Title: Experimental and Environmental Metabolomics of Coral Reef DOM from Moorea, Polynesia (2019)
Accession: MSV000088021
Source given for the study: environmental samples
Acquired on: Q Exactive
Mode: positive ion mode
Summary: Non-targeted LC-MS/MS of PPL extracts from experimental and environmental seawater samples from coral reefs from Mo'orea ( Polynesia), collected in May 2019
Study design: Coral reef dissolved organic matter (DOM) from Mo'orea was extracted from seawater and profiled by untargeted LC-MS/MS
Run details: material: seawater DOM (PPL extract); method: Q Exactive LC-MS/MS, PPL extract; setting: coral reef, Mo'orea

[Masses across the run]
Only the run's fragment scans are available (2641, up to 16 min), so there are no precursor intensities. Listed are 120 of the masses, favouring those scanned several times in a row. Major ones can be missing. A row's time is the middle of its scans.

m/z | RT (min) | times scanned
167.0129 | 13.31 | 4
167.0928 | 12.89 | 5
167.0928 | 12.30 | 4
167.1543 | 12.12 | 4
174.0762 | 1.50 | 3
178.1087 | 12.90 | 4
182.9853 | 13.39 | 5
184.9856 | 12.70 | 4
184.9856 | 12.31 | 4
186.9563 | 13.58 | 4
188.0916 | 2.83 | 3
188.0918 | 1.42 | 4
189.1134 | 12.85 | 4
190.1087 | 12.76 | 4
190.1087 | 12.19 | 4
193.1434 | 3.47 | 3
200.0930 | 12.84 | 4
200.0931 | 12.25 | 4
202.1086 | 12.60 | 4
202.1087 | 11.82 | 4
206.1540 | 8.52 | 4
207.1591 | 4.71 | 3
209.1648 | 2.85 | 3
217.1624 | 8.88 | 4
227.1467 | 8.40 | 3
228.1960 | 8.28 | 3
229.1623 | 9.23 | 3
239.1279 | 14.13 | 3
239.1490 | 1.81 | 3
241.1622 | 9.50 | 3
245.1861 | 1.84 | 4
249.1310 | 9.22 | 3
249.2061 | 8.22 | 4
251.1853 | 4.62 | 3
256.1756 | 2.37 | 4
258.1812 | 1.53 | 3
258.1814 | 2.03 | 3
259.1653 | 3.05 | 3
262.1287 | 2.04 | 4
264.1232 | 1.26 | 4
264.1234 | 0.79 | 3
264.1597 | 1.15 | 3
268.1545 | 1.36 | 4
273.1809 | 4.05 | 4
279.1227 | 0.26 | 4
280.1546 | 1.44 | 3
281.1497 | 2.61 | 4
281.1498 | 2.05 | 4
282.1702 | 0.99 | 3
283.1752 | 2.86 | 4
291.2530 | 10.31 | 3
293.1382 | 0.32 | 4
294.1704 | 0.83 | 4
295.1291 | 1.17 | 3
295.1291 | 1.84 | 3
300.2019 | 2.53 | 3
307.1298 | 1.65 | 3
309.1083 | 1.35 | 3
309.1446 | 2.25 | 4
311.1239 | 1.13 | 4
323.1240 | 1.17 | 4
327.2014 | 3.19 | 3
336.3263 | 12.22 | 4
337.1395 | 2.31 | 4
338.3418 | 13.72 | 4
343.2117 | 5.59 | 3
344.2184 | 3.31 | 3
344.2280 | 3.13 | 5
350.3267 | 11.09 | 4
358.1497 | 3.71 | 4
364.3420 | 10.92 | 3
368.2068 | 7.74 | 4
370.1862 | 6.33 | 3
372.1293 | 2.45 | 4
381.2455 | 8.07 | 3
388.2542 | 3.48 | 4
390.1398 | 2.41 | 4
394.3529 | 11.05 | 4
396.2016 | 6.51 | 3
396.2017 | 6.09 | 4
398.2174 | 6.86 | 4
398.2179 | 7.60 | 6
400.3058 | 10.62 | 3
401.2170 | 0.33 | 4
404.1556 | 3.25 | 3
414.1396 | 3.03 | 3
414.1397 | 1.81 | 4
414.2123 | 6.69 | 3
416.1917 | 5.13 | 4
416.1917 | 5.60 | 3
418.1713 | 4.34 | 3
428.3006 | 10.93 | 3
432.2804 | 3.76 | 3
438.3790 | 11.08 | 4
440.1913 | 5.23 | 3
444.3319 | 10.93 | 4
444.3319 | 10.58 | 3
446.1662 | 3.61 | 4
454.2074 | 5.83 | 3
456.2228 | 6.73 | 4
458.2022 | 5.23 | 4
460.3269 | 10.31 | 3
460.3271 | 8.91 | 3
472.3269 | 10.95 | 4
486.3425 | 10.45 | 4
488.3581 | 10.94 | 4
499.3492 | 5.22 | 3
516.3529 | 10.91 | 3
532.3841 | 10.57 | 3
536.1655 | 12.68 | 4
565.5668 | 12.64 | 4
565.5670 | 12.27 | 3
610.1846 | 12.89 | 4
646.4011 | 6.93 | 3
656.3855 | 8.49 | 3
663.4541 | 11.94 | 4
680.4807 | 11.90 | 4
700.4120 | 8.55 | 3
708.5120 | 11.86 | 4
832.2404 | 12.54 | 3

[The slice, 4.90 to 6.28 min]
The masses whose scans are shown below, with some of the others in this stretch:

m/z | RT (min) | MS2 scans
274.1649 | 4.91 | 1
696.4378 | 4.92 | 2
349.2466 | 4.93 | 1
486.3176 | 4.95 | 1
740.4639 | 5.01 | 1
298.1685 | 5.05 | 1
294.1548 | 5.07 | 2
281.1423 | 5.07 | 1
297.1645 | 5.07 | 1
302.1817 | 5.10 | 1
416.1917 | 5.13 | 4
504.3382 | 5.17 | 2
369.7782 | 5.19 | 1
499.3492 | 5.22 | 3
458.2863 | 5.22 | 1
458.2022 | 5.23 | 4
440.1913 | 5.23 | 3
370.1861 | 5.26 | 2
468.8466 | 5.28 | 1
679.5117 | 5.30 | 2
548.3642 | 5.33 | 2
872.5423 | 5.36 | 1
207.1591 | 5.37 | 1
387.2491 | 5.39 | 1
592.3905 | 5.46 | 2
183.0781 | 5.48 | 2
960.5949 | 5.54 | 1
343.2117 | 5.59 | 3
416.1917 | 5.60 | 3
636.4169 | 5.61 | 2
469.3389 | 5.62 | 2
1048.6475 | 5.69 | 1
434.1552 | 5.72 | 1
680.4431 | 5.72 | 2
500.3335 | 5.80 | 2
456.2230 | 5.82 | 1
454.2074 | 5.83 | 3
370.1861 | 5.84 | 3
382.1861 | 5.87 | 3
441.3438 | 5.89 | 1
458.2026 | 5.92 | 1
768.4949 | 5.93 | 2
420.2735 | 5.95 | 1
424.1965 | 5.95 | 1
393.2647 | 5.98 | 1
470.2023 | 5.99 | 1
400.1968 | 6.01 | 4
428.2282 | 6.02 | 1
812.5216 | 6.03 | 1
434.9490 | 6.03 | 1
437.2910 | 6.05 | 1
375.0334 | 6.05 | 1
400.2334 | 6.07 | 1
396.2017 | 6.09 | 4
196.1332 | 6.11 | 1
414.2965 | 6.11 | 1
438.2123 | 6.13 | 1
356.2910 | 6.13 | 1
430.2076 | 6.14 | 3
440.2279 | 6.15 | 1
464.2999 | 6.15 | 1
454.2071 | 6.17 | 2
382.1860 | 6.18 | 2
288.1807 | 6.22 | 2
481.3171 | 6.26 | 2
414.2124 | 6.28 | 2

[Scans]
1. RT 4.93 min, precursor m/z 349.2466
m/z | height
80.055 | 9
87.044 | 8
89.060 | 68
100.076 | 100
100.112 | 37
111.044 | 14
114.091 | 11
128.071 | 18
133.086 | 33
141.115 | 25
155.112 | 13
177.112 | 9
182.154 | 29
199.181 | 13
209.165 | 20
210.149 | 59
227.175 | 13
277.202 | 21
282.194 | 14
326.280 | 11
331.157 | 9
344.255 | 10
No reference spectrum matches. No confident formula. By mass alone: 133.086 C6H13O3+, 128.071 C6H10NO2+, 114.091 C6H12NO+, 111.044 C6H7O2+, 100.112 C6H14N+, 100.076 C5H10NO+, 89.060 C4H9O2+, 87.044 C4H7O2+.

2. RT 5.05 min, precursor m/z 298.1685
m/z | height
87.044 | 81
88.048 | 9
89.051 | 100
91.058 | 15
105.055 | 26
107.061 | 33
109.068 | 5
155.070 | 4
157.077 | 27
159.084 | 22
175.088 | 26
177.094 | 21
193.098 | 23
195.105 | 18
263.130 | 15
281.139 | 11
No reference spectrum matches. No confident formula. By mass alone: 105.055 C4H9O3+, 87.044 C4H7O2+.

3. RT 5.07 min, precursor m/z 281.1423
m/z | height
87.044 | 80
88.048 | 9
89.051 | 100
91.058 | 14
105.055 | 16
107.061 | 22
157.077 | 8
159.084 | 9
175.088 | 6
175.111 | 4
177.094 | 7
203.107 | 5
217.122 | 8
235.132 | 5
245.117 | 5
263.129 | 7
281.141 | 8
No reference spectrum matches. No confident formula. By mass alone: 105.055 C4H9O3+, 87.044 C4H7O2+.

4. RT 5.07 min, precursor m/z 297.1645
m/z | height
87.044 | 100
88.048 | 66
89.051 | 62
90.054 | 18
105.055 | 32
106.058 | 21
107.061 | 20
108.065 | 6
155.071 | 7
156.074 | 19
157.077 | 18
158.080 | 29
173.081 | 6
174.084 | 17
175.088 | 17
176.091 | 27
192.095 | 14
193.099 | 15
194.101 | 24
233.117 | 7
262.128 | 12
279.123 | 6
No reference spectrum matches. No confident formula. Mass differences fit H2O + NH3 to 262.128. By mass alone: 105.055 C4H9O3+, 87.044 C4H7O2+.

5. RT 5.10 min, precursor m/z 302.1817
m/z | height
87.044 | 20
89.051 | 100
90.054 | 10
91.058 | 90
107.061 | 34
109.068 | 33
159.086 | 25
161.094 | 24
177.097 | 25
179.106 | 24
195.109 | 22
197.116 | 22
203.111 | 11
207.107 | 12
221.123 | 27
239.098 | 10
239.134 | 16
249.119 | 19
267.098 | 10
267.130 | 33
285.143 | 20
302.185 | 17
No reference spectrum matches. No confident formula. By mass alone: 87.044 C4H7O2+.

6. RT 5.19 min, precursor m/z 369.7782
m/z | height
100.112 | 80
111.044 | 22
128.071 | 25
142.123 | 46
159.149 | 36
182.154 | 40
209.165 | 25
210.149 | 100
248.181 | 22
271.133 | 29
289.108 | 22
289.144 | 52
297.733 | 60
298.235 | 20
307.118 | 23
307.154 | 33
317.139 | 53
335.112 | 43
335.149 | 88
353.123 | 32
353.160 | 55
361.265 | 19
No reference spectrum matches. No confident formula. By mass alone: 159.149 C8H19N2O+, 142.123 C8H16NO+, 128.071 C6H10NO2+, 111.044 C6H7O2+, 100.112 C6H14N+.

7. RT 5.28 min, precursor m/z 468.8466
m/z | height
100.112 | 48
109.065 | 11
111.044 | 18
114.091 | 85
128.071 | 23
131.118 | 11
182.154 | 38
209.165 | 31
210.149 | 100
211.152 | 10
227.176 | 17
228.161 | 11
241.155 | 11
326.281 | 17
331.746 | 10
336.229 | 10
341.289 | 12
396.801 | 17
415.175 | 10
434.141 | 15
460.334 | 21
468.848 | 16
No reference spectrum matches. No confident formula. By mass alone: 131.118 C6H15N2O+, 128.071 C6H10NO2+, 114.091 C6H12NO+, 111.044 C6H7O2+, 109.065 C7H9O+, 100.112 C6H14N+.

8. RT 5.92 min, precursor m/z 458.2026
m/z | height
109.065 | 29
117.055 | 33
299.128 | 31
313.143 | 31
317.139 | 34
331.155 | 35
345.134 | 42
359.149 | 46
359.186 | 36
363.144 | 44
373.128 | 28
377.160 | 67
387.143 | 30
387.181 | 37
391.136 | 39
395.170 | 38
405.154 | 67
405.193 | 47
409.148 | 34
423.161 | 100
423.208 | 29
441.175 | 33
Likely formula C21H28O10 ([M+NH4]+, ion C21H32NO10+). Estimated probability 0.95.
Peak formulas, by exact mass:
441.175: C21H29O10+ (loss of NH3)
409.148: C20H25O9+
405.154: C21H25O8+ (loss of 2 H2O + NH3)
395.170: C20H27O8+ (loss of CH5NO2)
377.160: C20H25O7+
373.128: C20H21O7+
363.144: C19H23O7+
359.149: C20H23O6+
345.134: C19H21O6+
331.155: C19H23O5+
317.139: C18H21O5+
313.143: C19H21O4+
299.128: C18H19O4+
117.055: C5H9O3+
109.065: C7H9O+

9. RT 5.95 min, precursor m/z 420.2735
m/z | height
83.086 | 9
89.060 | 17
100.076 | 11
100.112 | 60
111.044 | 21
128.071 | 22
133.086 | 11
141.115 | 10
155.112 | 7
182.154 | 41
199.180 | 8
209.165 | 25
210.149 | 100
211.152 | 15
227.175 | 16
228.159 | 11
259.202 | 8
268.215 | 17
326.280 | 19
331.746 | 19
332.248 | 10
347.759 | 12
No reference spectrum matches. No confident formula. By mass alone: 133.086 C6H13O3+, 128.071 C6H10NO2+, 111.044 C6H7O2+, 100.112 C6H14N+, 100.076 C5H10NO+, 89.060 C4H9O2+, 83.086 C6H11+.

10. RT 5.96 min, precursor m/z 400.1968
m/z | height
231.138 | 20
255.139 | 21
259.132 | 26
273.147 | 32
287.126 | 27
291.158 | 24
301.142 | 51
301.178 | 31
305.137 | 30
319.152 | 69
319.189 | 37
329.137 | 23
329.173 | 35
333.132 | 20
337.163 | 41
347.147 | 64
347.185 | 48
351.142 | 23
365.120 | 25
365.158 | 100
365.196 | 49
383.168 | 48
Ion formula C19H30NO8+; adduct and structure open. A better scan would help confirm this.

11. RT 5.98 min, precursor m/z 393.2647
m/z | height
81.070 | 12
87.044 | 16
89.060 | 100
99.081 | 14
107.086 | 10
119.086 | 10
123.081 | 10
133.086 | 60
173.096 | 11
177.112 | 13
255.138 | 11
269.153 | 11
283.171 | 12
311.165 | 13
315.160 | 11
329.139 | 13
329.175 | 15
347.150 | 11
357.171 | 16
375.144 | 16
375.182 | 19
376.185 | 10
Ion formula probably C23H37O5+. Estimated probability 0.70.
Peak formulas, by exact mass:
173.096: C12H13O+
123.081: C8H11O+
119.086: C9H11+
107.086: C8H11+
99.081: C6H11O+
87.044: C4H7O2+
81.070: C6H9+

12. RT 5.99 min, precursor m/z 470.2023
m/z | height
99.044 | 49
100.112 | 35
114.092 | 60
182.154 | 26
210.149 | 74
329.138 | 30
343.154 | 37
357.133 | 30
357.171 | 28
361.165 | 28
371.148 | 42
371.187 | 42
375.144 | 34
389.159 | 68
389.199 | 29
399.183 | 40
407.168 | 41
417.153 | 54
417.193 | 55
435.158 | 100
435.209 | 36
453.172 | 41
Ion formula C22H32NO10+; adduct and structure open. Estimated probability 1.00.
Peak formulas, by exact mass:
417.153: C22H25O8+ (loss of 2 H2O + NH3)
389.159: C21H25O7+
375.144: C20H23O7+
371.148: C21H23O6+
361.165: C20H25O6+
357.171: C21H25O5+
357.133: C20H21O6+
343.154: C20H23O5+
329.138: C19H21O5+
210.149: C12H20NO2+
182.154: C11H20NO+
99.044: C5H7O2+

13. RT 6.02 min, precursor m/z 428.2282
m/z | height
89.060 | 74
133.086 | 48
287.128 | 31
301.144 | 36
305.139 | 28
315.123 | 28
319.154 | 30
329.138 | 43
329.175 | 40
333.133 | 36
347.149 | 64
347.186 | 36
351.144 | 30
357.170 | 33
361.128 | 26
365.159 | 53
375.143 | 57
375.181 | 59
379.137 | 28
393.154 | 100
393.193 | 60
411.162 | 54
Likely formula C21H30O8 ([M+NH4]+, ion C21H34NO8+). Estimated probability 0.91.
Peak formulas, by exact mass:
375.181: C21H27O6+ (loss of 2 H2O + NH3)
365.159: C19H25O7+
357.170: C21H25O5+
351.144: C18H23O7+
347.186: C20H27O5+
347.149: C19H23O6+
333.133: C18H21O6+
329.175: C20H25O4+
329.138: C19H21O5+
319.154: C18H23O5+
315.123: C18H19O5+
301.144: C18H21O4+
133.086: C6H13O3+
89.060: C4H9O2+

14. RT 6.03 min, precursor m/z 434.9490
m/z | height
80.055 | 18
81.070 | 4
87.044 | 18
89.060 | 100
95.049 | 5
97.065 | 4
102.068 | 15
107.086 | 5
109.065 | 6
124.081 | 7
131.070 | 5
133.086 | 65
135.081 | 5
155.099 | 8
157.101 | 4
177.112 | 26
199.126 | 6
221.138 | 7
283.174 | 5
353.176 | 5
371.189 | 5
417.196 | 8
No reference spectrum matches. No confident formula. By mass alone: 133.086 C6H13O3+, 109.065 C7H9O+, 107.086 C8H11+, 95.049 C6H7O+, 89.060 C4H9O2+, 87.044 C4H7O2+.

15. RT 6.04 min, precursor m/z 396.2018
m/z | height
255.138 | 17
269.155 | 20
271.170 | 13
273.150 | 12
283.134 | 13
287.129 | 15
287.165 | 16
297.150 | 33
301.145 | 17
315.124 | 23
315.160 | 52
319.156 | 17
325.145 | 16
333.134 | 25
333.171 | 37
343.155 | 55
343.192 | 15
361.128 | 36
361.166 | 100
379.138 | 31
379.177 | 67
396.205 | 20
Likely formula C20H26O7 ([M+NH4]+, ion C20H30NO7+).

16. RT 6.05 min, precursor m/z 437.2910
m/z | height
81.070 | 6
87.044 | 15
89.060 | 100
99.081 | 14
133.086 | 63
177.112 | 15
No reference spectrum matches. Candidate ion formulas, none certain: C25H41O6+, score 0.32. By mass alone: 133.086 C6H13O3+, 99.081 C6H11O+, 89.060 C4H9O2+, 87.044 C4H7O2+, 81.070 C6H9+.

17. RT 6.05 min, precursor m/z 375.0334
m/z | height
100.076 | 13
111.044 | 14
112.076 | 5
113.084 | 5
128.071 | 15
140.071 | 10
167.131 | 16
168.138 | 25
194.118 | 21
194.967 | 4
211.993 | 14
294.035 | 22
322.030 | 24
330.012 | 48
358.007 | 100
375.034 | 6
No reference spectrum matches. Candidate ion formulas, none certain: C11H12N4O9P+, score 0.53; C15H17Cl2N2O3S+, score 0.44. Top candidate: [M+H]+ of C11H11N4O9P. Under C11H12N4O9P+: fragment formulas: 358.007 C11H9N3O9P+, 330.012 C10H9N3O8P+, 140.071 C7H10NO2+, 111.044 C6H7O2+. Mass differences fit NH3 to 358.007, CH3NO to 330.012.

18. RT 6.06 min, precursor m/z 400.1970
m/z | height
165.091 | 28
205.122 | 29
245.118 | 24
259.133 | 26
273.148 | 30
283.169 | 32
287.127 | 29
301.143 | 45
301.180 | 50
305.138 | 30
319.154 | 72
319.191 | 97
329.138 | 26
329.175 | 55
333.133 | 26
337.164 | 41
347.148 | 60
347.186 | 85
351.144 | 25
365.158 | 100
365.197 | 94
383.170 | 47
Likely formula C19H26O8 ([M+NH4]+, ion C19H30NO8+). Estimated probability 0.98.
Peak formulas, by exact mass:
383.170: C19H27O8+ (loss of NH3)
351.144: C18H23O7+
337.164: C18H25O6+ (loss of CH5NO2)
333.133: C18H21O6+
329.138: C19H21O5+
319.154: C18H23O5+
305.138: C17H21O5+
301.143: C18H21O4+
287.127: C17H19O4+
273.148: C17H21O3+
259.133: C16H19O3+
205.122: C13H17O2+
165.091: C10H13O2+

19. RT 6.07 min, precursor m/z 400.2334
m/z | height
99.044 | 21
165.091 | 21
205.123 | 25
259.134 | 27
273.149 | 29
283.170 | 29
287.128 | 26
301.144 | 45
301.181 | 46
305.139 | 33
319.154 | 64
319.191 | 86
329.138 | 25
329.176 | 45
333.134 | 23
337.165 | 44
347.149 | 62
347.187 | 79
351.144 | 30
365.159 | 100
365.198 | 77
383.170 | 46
Likely formula C20H30O7 ([M+NH4]+, ion C20H34NO7+). Estimated probability 0.92.
Peak formulas, by exact mass:
347.187: C20H27O5+ (loss of 2 H2O + NH3)
337.165: C18H25O6+
329.176: C20H25O4+
319.191: C19H27O4+
319.154: C18H23O5+
305.139: C17H21O5+
301.181: C19H25O3+
301.144: C18H21O4+
287.128: C17H19O4+
283.170: C19H23O2+
273.149: C17H21O3+
205.123: C13H17O2+
165.091: C10H13O2+
99.044: C5H7O2+

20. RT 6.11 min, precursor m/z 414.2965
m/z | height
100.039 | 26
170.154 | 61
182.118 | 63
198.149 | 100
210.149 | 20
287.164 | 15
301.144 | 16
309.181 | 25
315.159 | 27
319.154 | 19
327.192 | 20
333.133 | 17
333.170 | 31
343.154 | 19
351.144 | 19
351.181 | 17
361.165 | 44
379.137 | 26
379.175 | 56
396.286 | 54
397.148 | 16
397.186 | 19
Ion formula C21H40N3O5+; adduct and structure open. A better scan would help confirm this. Some main peaks are unassigned, so the spectrum may be mixed.

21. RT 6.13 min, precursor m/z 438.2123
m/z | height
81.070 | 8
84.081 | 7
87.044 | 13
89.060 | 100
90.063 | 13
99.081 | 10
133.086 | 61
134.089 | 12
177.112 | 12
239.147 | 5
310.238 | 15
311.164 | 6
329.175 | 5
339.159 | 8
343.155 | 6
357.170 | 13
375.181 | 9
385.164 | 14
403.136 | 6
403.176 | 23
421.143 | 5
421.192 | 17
Likely formula C22H28O8 ([M+NH4]+, ion C22H32NO8+). Estimated probability 0.77.
Peak formulas, by exact mass:
403.176: C22H27O7+ (loss of H2O + NH3)
385.164: C22H25O6+ (loss of 2 H2O + NH3)
375.181: C21H27O6+ (loss of CH5NO2)
357.170: C21H25O5+
343.155: C20H23O5+
339.159: C21H23O4+
329.175: C20H25O4+
311.164: C20H23O3+
177.112: C8H17O4+
133.086: C6H13O3+
99.081: C6H11O+
89.060: C4H9O2+
87.044: C4H7O2+
81.070: C6H9+

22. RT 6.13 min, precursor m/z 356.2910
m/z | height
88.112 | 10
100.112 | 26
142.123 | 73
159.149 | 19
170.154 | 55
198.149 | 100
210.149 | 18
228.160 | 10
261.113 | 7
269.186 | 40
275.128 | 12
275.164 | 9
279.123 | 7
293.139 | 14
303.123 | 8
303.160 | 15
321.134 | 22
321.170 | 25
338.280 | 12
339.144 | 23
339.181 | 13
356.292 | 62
Likely formula C19H37N3O3 ([M+H]+, ion C19H38N3O3+). Estimated probability 0.87.
Peak formulas, by exact mass:
356.292: C19H38N3O3+ (precursor)
338.280: C19H36N3O2+ (loss of H2O)
269.186: C14H25N2O3+ (loss of C5H13N)
228.160: C12H22NO3+
210.149: C12H20NO2+
198.149: C11H20NO2+
170.154: C10H20NO+
159.149: C8H19N2O+
142.123: C8H16NO+
100.112: C6H14N+
88.112: C5H14N+

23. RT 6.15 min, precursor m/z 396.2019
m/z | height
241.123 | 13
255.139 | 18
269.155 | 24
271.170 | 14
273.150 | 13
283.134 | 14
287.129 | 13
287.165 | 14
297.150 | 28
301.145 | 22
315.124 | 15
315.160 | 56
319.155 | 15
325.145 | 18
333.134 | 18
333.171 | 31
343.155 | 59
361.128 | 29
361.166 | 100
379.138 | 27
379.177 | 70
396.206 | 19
Likely formula C20H26O7 ([M+NH4]+, ion C20H30NO7+).

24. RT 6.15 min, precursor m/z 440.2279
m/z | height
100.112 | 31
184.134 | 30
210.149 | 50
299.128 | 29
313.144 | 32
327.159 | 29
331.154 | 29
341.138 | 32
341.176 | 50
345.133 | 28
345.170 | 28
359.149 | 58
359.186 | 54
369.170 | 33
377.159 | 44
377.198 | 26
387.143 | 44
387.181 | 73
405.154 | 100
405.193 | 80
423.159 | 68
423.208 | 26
Ion formula C22H34NO8+; adduct and structure open. Estimated probability 0.99.
Peak formulas, by exact mass:
387.181: C22H27O6+ (loss of 2 H2O + NH3)
377.159: C20H25O7+
369.170: C22H25O5+
359.186: C21H27O5+
359.149: C20H23O6+
345.170: C20H25O5+
345.133: C19H21O6+
341.176: C21H25O4+
341.138: C20H21O5+
331.154: C19H23O5+
327.159: C20H23O4+
313.144: C19H21O4+
210.149: C12H20NO2+
184.134: C10H18NO2+

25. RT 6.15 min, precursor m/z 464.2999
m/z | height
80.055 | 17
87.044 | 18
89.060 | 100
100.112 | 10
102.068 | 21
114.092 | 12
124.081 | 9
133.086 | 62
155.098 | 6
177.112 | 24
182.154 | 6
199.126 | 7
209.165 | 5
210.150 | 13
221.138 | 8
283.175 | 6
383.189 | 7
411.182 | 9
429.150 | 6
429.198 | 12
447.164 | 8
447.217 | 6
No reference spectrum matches. Candidate ion formulas, none certain: C26H42NO6+, score 0.31. By mass alone: 133.086 C6H13O3+, 114.092 C6H12NO+, 100.112 C6H14N+, 89.060 C4H9O2+, 87.044 C4H7O2+.

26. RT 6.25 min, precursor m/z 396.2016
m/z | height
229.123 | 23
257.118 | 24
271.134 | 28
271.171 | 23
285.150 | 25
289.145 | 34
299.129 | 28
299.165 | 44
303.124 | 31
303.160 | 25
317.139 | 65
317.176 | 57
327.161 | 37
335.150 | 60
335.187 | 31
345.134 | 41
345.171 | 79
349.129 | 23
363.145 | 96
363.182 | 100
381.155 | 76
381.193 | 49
Likely formula C20H26O7 ([M+NH4]+, ion C20H30NO7+).

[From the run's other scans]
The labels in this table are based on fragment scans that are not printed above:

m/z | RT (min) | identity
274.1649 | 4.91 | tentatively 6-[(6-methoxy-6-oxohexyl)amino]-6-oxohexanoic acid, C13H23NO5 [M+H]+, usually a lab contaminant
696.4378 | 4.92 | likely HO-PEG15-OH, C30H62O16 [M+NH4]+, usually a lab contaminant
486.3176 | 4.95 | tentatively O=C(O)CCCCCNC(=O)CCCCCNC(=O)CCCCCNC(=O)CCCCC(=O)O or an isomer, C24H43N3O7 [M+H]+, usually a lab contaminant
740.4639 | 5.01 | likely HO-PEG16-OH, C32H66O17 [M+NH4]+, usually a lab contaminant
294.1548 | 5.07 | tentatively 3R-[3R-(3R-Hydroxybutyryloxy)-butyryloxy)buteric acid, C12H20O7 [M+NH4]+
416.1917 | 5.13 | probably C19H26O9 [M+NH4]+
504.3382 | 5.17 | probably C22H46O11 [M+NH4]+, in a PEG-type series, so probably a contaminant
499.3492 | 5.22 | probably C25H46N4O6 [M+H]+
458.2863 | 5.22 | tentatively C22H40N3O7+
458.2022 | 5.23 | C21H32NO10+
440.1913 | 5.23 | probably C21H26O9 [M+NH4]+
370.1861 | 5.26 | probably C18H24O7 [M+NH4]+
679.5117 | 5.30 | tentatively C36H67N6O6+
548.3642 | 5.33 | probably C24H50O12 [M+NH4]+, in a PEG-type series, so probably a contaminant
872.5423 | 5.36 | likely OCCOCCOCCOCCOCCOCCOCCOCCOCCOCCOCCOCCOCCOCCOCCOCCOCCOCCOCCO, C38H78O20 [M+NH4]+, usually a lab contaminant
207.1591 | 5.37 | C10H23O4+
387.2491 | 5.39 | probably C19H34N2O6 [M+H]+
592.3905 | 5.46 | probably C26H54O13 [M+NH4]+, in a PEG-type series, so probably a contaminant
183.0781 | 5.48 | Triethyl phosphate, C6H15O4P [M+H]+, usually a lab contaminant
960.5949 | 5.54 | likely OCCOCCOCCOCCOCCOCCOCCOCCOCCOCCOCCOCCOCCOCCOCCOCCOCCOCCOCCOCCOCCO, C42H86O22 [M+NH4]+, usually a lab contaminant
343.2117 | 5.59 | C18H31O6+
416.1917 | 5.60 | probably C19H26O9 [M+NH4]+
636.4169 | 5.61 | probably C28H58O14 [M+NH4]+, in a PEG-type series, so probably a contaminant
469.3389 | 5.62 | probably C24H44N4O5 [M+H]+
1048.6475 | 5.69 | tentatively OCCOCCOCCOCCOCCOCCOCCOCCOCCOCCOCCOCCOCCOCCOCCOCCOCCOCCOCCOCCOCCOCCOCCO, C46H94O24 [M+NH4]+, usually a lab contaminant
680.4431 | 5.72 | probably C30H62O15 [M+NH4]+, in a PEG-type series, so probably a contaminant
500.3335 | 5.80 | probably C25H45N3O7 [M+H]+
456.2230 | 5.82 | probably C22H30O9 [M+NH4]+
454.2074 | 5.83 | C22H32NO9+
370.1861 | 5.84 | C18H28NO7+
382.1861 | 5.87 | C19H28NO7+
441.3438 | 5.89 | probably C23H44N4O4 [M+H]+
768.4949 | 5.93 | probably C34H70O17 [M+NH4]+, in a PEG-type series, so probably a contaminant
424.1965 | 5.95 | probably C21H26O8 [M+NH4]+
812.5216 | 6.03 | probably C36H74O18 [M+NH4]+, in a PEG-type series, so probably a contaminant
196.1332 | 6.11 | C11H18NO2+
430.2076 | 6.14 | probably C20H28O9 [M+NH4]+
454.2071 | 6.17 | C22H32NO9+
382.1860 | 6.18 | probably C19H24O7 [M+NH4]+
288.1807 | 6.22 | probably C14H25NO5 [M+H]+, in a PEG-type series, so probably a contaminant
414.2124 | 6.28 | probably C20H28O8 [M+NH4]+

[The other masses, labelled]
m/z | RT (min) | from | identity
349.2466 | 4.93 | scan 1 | unlabelled
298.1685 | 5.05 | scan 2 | unlabelled
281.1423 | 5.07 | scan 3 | unlabelled
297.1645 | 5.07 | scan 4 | unlabelled
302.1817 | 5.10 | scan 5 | unlabelled
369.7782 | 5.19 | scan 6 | unlabelled
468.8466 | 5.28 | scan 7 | unlabelled
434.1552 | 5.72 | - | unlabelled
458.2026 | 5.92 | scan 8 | probably C21H28O10 [M+NH4]+
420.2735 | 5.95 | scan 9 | unlabelled
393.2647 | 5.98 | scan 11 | tentatively C23H37O5+
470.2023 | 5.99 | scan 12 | C22H32NO10+
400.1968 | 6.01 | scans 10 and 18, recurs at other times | probably C19H26O8 [M+NH4]+ (perhaps background, or a peak's tail)
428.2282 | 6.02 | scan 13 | probably C21H30O8 [M+NH4]+
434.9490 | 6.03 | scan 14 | unlabelled
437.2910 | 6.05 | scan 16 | unlabelled
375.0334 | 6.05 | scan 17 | unlabelled
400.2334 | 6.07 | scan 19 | probably C20H30O7 [M+NH4]+
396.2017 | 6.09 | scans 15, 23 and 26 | probably C20H26O7 [M+NH4]+
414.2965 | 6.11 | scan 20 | probably C21H40N3O5+ (the spectrum may be mixed)
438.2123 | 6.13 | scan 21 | probably C22H28O8 [M+NH4]+
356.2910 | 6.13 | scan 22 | probably C19H37N3O3 [M+H]+
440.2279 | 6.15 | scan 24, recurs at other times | C22H34NO8+ (perhaps background, or a peak's tail)
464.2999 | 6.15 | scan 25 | unlabelled
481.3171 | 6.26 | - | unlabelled